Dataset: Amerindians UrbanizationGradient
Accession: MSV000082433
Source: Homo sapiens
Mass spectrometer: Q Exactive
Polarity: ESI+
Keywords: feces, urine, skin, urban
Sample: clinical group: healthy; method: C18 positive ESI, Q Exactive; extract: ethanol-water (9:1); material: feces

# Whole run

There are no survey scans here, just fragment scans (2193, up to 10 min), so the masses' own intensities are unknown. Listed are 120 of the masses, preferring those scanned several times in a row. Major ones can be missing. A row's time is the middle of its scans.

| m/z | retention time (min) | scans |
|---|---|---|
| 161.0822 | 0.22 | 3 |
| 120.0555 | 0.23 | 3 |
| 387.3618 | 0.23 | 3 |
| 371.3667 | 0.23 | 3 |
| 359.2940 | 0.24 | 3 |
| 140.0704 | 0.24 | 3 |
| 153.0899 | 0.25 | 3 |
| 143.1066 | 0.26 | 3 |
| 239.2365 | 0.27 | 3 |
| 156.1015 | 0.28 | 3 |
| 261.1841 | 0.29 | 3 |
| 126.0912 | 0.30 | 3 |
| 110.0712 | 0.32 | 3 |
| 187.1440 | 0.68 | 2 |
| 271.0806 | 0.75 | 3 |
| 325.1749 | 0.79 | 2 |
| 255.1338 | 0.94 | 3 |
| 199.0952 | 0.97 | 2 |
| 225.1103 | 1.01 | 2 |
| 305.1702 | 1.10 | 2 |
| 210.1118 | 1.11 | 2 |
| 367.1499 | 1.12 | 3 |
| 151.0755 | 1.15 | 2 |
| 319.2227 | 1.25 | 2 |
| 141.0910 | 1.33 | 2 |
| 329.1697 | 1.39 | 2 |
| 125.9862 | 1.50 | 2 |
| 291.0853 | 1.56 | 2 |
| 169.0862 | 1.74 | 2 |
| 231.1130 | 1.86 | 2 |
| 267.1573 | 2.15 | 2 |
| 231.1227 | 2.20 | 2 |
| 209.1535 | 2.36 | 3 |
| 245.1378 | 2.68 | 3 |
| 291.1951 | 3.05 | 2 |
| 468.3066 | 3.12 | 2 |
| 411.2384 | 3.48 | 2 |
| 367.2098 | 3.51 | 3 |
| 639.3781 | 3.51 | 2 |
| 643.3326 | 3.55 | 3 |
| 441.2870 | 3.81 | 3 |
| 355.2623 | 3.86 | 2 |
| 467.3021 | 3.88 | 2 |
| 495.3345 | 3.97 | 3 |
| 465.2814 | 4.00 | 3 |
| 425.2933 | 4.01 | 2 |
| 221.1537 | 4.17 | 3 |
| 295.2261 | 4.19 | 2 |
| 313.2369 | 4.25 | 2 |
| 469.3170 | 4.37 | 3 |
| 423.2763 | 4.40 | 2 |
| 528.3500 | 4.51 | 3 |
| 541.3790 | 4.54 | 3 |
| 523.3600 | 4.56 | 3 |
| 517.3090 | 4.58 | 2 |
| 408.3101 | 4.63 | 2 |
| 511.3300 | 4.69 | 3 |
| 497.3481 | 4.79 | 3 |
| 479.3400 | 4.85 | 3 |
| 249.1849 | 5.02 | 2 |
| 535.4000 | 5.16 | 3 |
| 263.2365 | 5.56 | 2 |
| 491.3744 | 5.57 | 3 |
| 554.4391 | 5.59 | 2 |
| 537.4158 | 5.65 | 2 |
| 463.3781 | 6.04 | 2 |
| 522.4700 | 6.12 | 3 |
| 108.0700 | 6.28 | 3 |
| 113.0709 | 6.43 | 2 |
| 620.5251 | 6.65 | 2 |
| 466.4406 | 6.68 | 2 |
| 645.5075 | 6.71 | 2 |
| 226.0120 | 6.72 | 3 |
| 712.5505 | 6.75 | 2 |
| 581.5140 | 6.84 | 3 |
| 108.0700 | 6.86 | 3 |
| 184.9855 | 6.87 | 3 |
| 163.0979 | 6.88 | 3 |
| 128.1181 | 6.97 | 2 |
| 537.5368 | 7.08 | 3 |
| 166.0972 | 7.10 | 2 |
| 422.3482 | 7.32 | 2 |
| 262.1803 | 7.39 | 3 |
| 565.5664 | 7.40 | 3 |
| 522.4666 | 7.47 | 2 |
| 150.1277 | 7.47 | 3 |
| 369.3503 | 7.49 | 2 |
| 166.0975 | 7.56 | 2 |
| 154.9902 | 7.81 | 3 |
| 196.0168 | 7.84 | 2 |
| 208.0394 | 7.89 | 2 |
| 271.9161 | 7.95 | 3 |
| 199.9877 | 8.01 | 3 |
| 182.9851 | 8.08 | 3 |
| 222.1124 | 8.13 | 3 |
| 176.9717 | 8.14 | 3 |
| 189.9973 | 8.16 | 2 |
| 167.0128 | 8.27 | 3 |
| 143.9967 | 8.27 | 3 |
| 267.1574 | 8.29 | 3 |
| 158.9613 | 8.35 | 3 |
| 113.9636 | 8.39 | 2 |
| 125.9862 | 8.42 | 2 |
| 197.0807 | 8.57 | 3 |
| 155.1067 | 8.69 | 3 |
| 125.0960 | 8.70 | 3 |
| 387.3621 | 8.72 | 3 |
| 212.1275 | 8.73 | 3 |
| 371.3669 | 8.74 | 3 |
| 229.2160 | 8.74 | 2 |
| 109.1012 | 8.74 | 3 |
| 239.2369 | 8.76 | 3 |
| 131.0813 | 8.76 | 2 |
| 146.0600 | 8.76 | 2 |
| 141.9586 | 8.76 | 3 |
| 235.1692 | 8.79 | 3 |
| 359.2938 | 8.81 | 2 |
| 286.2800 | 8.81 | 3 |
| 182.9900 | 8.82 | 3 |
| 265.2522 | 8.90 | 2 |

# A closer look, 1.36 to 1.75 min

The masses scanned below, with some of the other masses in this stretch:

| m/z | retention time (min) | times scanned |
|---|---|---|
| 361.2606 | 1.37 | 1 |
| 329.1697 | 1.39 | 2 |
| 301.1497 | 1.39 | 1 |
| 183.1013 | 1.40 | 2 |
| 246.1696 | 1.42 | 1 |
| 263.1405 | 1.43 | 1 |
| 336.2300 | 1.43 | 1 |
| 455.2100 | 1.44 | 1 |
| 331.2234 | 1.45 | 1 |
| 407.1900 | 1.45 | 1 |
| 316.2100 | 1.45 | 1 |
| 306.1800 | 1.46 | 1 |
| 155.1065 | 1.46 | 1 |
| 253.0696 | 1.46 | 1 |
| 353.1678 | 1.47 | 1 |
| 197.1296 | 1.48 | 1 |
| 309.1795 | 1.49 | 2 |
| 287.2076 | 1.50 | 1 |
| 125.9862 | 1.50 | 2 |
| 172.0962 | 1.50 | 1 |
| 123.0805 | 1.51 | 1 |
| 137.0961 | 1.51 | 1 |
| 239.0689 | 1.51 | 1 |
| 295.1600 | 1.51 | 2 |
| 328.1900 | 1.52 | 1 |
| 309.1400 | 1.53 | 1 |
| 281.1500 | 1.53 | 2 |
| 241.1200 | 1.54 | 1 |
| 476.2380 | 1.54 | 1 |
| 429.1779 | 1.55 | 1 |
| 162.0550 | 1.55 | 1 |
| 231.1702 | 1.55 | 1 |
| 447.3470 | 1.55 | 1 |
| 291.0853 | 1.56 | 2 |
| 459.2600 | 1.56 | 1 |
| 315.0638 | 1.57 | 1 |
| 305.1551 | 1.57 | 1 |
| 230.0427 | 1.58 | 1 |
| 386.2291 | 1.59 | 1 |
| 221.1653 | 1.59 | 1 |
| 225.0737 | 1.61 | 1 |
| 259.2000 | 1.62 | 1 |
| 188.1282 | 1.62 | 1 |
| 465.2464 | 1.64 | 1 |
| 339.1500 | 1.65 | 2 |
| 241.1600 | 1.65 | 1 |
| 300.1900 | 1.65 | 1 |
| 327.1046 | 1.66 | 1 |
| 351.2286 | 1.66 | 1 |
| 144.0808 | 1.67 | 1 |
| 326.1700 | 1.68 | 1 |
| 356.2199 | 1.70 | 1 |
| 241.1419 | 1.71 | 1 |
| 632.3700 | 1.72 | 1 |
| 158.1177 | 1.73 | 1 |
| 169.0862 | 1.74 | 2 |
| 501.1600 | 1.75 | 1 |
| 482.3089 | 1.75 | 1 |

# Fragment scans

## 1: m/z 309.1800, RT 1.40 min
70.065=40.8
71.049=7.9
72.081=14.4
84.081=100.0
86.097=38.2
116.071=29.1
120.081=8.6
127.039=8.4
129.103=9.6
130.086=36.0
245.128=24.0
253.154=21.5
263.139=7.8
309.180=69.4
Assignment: Ion formula probably C16H25N2O4+. This scan alone may not settle the call. (p = 0.70).
Peak formulas, by exact mass:
- 309.180 = C16H25N2O4+ (precursor)
- 263.139 = C14H19N2O3+ loss of C2H6O
- 253.154 = C13H21N2O3+ loss of C3H4O
- 245.128 = C14H17N2O2+
- 130.086 = C6H12NO2+ loss of C10H13NO2
- 129.103 = C6H13N2O+ loss of C10H12O3
- 127.039 = C6H7O3+ loss of C10H18N2O
- 120.081 = C8H10N+ loss of C8H15NO4
- 116.071 = C5H10NO2+ loss of C11H15NO2
- 86.097 = C5H12N+
- 84.081 = C5H10N+
- 72.081 = C4H10N+
- 71.049 = C4H7O+
- 70.065 = C4H8N+

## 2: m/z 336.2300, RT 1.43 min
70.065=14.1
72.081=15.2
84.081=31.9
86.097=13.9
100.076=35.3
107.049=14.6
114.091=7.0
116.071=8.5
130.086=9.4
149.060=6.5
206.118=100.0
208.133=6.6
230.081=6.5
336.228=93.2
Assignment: Likely formula C18H29N3O3 ([M+H]+, ion C18H30N3O3+). (p = 0.92).
Peak formulas, by exact mass:
- 336.228 = C18H30N3O3+ (precursor)
- 208.133 = C12H18NO2+ loss of C6H12N2O
- 206.118 = C12H16NO2+ loss of C6H14N2O
- 149.060 = C9H9O2+ loss of C9H21N3O
- 130.086 = C6H12NO2+
- 116.071 = C5H10NO2+
- 114.091 = C6H12NO+
- 107.049 = C7H7O+
- 100.076 = C5H10NO+
- 86.097 = C5H12N+
- 84.081 = C5H10N+
- 72.081 = C4H10N+
- 70.065 = C4H8N+
Chance of each structure for C18H29N3O3 [M+H]+:
- CC(=O)NCCCCNCCCNC(=O)CCc1ccc(O)cc1 (in silico), p=0.20
- CC(=O)NCCCNCCCCNC(=O)CCc1ccc(O)cc1 (in silico), p=0.03
- other, p=0.77

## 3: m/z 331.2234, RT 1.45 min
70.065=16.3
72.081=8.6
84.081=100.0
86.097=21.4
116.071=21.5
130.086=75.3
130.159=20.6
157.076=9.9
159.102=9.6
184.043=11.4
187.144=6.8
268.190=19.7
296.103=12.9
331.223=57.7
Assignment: Likely formula C16H30N2O5 ([M+H]+, ion C16H31N2O5+). (p = 0.92). Likely class: Carboxylic acids and derivatives.
Peak formulas, by exact mass:
- 331.223 = C16H31N2O5+ (precursor)
- 268.190 = C15H26NO3+ loss of CH5NO2
- 187.144 = C9H19N2O2+ loss of C7H12O3
- 159.102 = C8H15O3+ loss of C8H16N2O2
- 157.076 = C10H9N2+
- 130.159 = C8H20N+
- 130.086 = C6H12NO2+
- 116.071 = C5H10NO2+
- 86.097 = C5H12N+
- 84.081 = C5H10N+
- 72.081 = C4H10N+
- 70.065 = C4H8N+

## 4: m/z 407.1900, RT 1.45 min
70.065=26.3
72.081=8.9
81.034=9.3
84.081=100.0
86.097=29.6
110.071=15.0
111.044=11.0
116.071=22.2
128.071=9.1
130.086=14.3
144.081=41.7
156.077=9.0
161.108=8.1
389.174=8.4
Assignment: Small ions: 144.081 C10H10N+, 116.071 C5H10NO2+, 86.097 C5H12N+, 84.081 C5H10N+, 72.081 C4H10N+, 70.065 C4H8N+. No formula scored well. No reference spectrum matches.

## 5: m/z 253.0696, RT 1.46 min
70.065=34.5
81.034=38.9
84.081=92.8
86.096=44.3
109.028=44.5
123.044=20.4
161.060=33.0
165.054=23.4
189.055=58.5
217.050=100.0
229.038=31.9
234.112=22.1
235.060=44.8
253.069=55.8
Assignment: Neutral losses: H2O to 235.060, 2 H2O to 217.050, CH2O2 + H2O to 189.055. Tentative formulas, best first: C6H14N4O5P+ 0.55. Top candidate: [M+H]+ of C6H13N4O5P. If C6H14N4O5P+: fragments: 235.060 C6H12N4O4P+, 217.050 C6H10N4O3P+, 86.096 C5H12N+, 84.081 C5H10N+, 70.065 C4H8N+. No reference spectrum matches.

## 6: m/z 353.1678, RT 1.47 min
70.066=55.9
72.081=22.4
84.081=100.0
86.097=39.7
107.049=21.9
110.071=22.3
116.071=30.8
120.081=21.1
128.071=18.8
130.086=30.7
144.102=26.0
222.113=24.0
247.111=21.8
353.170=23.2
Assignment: Small ions: 120.081 C8H10N+, 116.071 C5H10NO2+, 86.097 C5H12N+, 84.081 C5H10N+, 72.081 C4H10N+, 70.066 C4H8N+. Tentative formulas, best first: C12H25N4O8+ 0.10. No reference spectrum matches.

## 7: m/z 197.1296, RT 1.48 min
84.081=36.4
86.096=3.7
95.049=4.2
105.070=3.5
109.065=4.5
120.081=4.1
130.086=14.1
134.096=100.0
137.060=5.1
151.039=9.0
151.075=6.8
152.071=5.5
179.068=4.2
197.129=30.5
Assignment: Likely formula C10H16N2O2 ([M+H]+, ion C10H17N2O2+). (p = 0.92). Likely class: Carboxylic acids and derivatives.
Peak formulas, by exact mass:
- 197.129 = C10H17N2O2+ (precursor)
- 152.071 = C8H10NO2+ loss of C2H7N
- 151.075 = C9H11O2+ loss of CH6N2
- 137.060 = C8H9O2+ loss of C2H8N2
- 134.096 = C9H12N+ loss of CH5NO2
- 130.086 = C6H12NO2+ loss of C4H5N
- 120.081 = C8H10N+ loss of C2H7NO2
- 109.065 = C7H9O+ loss of C3H8N2O
- 95.049 = C6H7O+ loss of C4H10N2O
- 84.081 = C5H10N+ loss of C5H7NO2
Chance of each structure for C10H16N2O2 [M+H]+:
- alpha-Amino-1H-pyrrole-1-hexanoic acid, NC(CCCCn1cccc1)C(=O)O, p=0.43
- Amyclenomycin, NC1C=CC(CCC(N)C(=O)O)C=C1, p=0.04
- other, p=0.53

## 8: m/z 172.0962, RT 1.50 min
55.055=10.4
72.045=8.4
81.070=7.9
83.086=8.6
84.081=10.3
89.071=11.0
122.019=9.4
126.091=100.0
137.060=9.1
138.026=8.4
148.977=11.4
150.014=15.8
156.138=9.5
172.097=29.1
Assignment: Likely formula C8H13NO3 ([M+H]+, ion C8H14NO3+). (p = 0.87).
Peak formulas, by exact mass:
- 172.097 = C8H14NO3+ (precursor)
- 137.060 = C8H9O2+ loss of H2O + NH3
- 126.091 = C7H12NO+ loss of CH2O2
- 84.081 = C5H10N+ loss of C3H4O3
- 83.086 = C6H11+ loss of C2H3NO3
- 81.070 = C6H9+ loss of C2H5NO3
- 72.045 = C3H6NO+ loss of C5H8O2
- 55.055 = C4H7+ loss of C4H7NO3
Chance of each structure for C8H13NO3 [M+H]+:
- diethadione, CCC1(CC)COC(=O)NC1=O, p=0.10
- Levetiracetam acid, CCC(C(=O)O)N1CCCC1=O, p=0.04
- other, p=0.86

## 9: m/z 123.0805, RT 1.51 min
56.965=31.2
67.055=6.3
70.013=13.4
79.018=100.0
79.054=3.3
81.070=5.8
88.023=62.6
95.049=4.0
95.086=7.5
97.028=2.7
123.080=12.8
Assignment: Likely formula C8H10O ([M+H]+, ion C8H11O+).

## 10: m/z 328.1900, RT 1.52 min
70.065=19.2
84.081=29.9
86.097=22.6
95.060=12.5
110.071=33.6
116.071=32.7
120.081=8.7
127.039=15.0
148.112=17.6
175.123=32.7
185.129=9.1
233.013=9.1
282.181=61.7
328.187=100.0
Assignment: Small ions: 148.112 C10H14N+, 120.081 C8H10N+, 116.071 C5H10NO2+, 95.060 C5H7N2+, 86.097 C5H12N+, 84.081 C5H10N+, 70.065 C4H8N+. No formula scored well. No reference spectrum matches.

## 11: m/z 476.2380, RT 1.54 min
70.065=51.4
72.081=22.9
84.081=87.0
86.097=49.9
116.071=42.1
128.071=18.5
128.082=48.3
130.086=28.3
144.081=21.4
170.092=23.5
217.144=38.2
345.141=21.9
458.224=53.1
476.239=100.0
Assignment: Small ions: 144.081 C10H10N+, 116.071 C5H10NO2+, 86.097 C5H12N+, 84.081 C5H10N+, 72.081 C4H10N+, 70.065 C4H8N+. No formula scored well. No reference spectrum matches.

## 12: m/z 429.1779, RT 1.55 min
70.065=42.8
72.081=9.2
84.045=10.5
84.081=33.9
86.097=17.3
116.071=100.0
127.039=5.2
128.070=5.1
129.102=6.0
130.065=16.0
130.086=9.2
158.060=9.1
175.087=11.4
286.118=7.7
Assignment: Ion formula probably C21H25N4O6+. (p = 0.69).
Peak formulas, by exact mass:
- 286.118 = C15H16N3O3+ loss of C6H9NO3
- 175.087 = C10H11N2O+
- 158.060 = C10H8NO+
- 130.086 = C6H12NO2+
- 130.065 = C9H8N+
- 129.102 = C6H13N2O+
- 128.070 = C6H10NO2+
- 127.039 = C6H7O3+
- 116.071 = C5H10NO2+
- 86.097 = C5H12N+
- 84.081 = C5H10N+
- 84.045 = C4H6NO+
- 72.081 = C4H10N+
- 70.065 = C4H8N+

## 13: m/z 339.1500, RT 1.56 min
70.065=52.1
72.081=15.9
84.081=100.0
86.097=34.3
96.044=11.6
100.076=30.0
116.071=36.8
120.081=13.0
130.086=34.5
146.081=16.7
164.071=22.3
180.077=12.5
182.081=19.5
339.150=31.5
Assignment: Small ions: 146.081 C6H12NO3+, 120.081 C8H10N+, 116.071 C5H10NO2+, 86.097 C5H12N+, 84.081 C5H10N+, 72.081 C4H10N+, 70.065 C4H8N+. No formula scored well. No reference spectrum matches.

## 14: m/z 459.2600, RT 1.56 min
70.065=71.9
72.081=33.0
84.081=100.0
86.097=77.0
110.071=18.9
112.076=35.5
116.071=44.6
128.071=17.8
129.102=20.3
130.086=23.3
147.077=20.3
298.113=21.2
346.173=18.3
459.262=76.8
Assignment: Ion formula probably C24H35N4O5+. This spectrum alone may not be enough to confirm it. (p = 0.55).
Peak formulas, by exact mass:
- 459.262 = C24H35N4O5+ (precursor)
- 147.077 = C5H11N2O3+
- 130.086 = C6H12NO2+
- 129.102 = C6H13N2O+
- 128.071 = C6H10NO2+
- 116.071 = C5H10NO2+
- 112.076 = C6H10NO+
- 110.071 = C5H8N3+
- 86.097 = C5H12N+
- 84.081 = C5H10N+
- 72.081 = C4H10N+
- 70.065 = C4H8N+
Chance of each structure for C24H34N4O5 [M+H]+:
- CC(C)C(N)C(=O)N1CCCC1C(=O)N1CCCC1C(=O)NC(Cc1ccccc1)C(=O)O (in silico), p=0.10
- other, p=0.90

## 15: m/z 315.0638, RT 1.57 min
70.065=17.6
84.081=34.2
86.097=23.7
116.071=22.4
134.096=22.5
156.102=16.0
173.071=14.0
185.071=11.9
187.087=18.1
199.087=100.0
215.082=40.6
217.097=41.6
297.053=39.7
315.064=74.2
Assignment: Ion formula probably C12H15N2O6S+. (p = 0.74).
Peak formulas, by exact mass:
- 315.064 = C12H15N2O6S+ (precursor)
- 297.053 = C12H13N2O5S+ loss of H2O
- 217.097 = C12H13N2O2+ loss of H2O4S
- 215.082 = C12H11N2O2+
- 187.087 = C11H11N2O+ loss of CH4O5S
- 185.071 = C11H9N2O+
- 173.071 = C10H9N2O+ loss of C2H6O5S
- 134.096 = C9H12N+ loss of C3H3NO6S
- 116.071 = C5H10NO2+ loss of C7H5NO4S
- 84.081 = C5H10N+
- 70.065 = C4H8N+

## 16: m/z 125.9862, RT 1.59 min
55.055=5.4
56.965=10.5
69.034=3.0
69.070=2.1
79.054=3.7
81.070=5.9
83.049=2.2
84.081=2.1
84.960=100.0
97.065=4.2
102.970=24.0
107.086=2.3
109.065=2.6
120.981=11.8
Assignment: Reads as calcium adduct ion (CaC3H4NO2+). (p = 0.65)

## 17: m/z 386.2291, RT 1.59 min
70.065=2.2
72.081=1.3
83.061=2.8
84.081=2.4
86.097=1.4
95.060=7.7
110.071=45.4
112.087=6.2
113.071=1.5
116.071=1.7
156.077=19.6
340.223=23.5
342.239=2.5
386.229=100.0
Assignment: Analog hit: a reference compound | CCCCCC(C)NC(Cc1cnc[nH]1)C(=O)O | [M+H]+ | delta +132.0423 | +C5H8O4. 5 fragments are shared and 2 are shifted. Likely C18H31N3O6, observed as [M+H]+. The formula is firmer than the structure.
Peak formulas, by exact mass:
- 386.229 = C18H32N3O6+ (precursor)
- 342.239 = C17H32N3O4+ loss of CO2
- 340.223 = C17H30N3O4+ loss of CH2O2
- 156.077 = C6H10N3O2+
- 112.087 = C5H10N3+
- 110.071 = C5H8N3+
- 95.060 = C5H7N2+
- 83.061 = C4H7N2+

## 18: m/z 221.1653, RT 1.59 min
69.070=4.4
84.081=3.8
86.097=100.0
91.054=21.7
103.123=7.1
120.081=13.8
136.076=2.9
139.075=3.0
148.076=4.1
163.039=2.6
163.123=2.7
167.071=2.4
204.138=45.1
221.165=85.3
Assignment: Likely formula C13H20N2O ([M+H]+, ion C13H21N2O+). (p = 0.99).
Peak formulas, by exact mass:
- 221.165 = C13H21N2O+ (precursor)
- 204.138 = C13H18NO+ loss of NH3
- 148.076 = C9H10NO+ loss of C4H11N
- 120.081 = C8H10N+ loss of C5H11NO
- 103.123 = C5H15N2+ loss of C8H6O
- 91.054 = C7H7+ loss of C6H14N2O
- 86.097 = C5H12N+ loss of C8H9NO
- 69.070 = C5H9+ loss of C8H12N2O
Chance of each structure for C13H20N2O [M+H]+:
- N-(5-aminopentyl)-2-phenylacetamide, NCCCCCNC(=O)Cc1ccccc1 (in silico), p=0.23
- other, p=0.77

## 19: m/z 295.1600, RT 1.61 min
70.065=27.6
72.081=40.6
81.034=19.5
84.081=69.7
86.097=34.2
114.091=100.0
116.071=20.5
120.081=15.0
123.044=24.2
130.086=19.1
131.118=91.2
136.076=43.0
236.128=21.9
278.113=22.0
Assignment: Small ions: 120.081 C8H10N+, 116.071 C5H10NO2+, 86.097 C5H12N+, 84.081 C5H10N+, 72.081 C4H10N+, 70.065 C4H8N+. No formula scored well. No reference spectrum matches.

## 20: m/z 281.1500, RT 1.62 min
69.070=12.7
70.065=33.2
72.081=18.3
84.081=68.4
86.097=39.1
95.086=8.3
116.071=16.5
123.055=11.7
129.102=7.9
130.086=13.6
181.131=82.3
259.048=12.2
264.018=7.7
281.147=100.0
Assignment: Small ions: 116.071 C5H10NO2+, 95.086 C7H11+, 86.097 C5H12N+, 84.081 C5H10N+, 72.081 C4H10N+, 70.065 C4H8N+, 69.070 C5H9+. No formula scored well. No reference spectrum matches.

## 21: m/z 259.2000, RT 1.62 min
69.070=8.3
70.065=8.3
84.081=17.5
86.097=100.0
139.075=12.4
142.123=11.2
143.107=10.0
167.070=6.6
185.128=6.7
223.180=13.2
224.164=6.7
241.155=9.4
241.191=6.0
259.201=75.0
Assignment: Ion formula probably C13H27N2O3+. (p = 0.53).
Peak formulas, by exact mass:
- 259.201 = C13H27N2O3+ (precursor)
- 241.191 = C13H25N2O2+ loss of H2O
- 224.164 = C13H22NO2+ loss of H2O + NH3
- 223.180 = C13H23N2O+ loss of 2 H2O
- 185.128 = C9H17N2O2+ loss of C4H10O
- 143.107 = C8H15O2+ loss of C5H12N2O
- 142.123 = C8H16NO+ loss of C5H11NO2
- 139.075 = C8H11O2+
- 86.097 = C5H12N+ loss of C8H15NO3
- 84.081 = C5H10N+ loss of C8H17NO3
- 70.065 = C4H8N+ loss of C9H19NO3
- 69.070 = C5H9+ loss of C8H18N2O3

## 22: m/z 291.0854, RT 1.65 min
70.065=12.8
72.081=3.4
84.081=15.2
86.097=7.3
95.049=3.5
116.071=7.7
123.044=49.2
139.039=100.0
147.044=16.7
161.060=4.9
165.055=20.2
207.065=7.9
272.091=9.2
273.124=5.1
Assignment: Small ions: 116.071 C5H10NO2+, 86.097 C5H12N+, 84.081 C5H10N+, 70.065 C4H8N+. No formula scored well. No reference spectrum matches.

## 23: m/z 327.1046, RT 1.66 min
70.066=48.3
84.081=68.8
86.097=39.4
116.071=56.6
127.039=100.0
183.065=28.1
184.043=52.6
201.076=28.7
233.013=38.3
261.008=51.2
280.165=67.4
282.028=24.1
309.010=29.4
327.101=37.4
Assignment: Small ions: 116.071 C5H10NO2+, 86.097 C5H12N+, 84.081 C5H10N+, 70.066 C4H8N+. No formula scored well. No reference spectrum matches.

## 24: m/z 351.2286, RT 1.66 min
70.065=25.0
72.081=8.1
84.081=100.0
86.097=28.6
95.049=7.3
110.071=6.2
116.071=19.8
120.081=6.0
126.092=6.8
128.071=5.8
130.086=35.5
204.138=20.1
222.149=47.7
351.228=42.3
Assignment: Small ions: 120.081 C8H10N+, 116.071 C5H10NO2+, 86.097 C5H12N+, 84.081 C5H10N+, 72.081 C4H10N+, 70.065 C4H8N+. Tentative formulas, best first: C19H31N2O4+ 0.25. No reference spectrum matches.

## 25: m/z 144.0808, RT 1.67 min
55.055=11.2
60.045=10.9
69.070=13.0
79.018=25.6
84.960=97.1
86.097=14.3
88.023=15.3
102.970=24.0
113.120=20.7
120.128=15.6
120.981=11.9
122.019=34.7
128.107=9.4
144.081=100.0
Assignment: Ion formula probably C10H10N+. This scan alone may not settle the call. Some main peaks are unassigned, so the spectrum may be mixed.

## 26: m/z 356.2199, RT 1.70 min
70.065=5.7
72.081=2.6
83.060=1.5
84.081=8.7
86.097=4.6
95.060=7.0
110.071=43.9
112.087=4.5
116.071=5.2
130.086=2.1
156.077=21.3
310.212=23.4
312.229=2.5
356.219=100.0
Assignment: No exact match. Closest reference: C10:0 N-Acyl Histidine, CCCCCCCCCC(=O)NC(Cc1c[nH]cn1)C(=O)O ([M+H]+ 310.2125), shifted by +46.0055 (+CH2O2). 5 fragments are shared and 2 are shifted. Likely C17H29N3O5, observed as [M+H]+. The link is tentative.
Peak formulas, by exact mass:
- 356.219 = C17H30N3O5+ (precursor)
- 310.212 = C16H28N3O3+ loss of CH2O2
- 156.077 = C6H10N3O2+
- 110.071 = C5H8N3+
- 95.060 = C5H7N2+
- 83.060 = C4H7N2+

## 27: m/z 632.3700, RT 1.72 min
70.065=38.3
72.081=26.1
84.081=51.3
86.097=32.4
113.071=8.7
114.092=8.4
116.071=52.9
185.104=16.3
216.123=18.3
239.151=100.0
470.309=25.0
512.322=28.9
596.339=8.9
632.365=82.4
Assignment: Small ions: 116.071 C5H10NO2+, 113.071 C5H9N2O+, 86.097 C5H12N+, 84.081 C5H10N+, 72.081 C4H10N+, 70.065 C4H8N+. No formula scored well. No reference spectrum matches.

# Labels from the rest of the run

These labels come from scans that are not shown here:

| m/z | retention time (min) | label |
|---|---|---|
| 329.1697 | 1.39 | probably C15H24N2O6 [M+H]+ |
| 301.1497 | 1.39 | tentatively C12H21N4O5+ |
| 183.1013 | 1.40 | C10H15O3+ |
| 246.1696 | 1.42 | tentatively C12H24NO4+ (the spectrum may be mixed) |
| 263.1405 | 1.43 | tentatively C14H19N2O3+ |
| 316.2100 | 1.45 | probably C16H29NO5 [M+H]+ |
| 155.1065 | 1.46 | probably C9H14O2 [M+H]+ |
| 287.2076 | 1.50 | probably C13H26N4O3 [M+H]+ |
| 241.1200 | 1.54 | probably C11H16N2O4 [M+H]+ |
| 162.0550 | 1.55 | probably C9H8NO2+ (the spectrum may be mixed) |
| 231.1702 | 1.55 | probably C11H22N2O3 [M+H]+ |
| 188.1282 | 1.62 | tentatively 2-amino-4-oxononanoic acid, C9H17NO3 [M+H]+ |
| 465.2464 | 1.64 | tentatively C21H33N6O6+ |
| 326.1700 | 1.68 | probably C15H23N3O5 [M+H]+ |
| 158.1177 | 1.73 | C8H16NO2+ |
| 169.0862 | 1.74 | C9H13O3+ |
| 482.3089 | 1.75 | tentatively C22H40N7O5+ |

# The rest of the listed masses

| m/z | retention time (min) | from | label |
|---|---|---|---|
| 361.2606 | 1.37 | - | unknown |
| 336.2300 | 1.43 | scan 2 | probably C18H29N3O3 [M+H]+ |
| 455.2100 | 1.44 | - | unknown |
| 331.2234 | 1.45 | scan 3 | probably C16H30N2O5 [M+H]+ |
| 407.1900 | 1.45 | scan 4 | unknown |
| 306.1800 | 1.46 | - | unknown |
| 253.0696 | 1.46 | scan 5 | unknown |
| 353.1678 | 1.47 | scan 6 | unknown |
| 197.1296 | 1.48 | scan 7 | probably C10H16N2O2 [M+H]+ |
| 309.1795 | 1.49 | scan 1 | tentatively C16H25N2O4+ |
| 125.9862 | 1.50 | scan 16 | probably a calcium adduct ion |
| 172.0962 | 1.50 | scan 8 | probably C8H13NO3 [M+H]+ |
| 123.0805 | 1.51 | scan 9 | probably C8H10O [M+H]+ |
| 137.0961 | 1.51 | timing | probably [M+H-H2O]+ of the molecule that gives 155.1065 (C9H14O2) |
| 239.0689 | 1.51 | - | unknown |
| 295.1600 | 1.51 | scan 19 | unknown |
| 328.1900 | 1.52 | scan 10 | unknown |
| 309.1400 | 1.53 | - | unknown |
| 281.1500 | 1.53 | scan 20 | unknown |
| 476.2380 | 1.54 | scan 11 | unknown |
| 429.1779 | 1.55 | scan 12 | tentatively C21H25N4O6+ |
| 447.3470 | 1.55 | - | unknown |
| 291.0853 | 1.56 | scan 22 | unknown |
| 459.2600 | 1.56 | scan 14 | tentatively C24H35N4O5+ |
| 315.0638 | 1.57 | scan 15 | tentatively C12H15N2O6S+ |
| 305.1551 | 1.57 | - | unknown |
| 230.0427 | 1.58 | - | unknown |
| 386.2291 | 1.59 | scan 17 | probably C18H31N3O6 [M+H]+ |
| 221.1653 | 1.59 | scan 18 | probably C13H20N2O [M+H]+ |
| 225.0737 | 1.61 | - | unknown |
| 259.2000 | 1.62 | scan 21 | tentatively C13H27N2O3+ |
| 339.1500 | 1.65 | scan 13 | unknown |
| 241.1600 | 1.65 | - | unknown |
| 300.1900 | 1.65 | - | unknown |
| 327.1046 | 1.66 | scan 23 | unknown |
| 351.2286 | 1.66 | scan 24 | unknown |
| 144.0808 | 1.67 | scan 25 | tentatively C10H10N+ (the spectrum may be mixed) |
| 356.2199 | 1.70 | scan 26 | probably C17H29N3O5 [M+H]+ |
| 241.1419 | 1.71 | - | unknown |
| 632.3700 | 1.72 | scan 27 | unknown |
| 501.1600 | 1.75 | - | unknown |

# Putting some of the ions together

- At 1.46 min, 2 masses probably come from one molecule, C9H14O2: 155.1065 [M+H]+ and 137.0961 [M+H-H2O]+.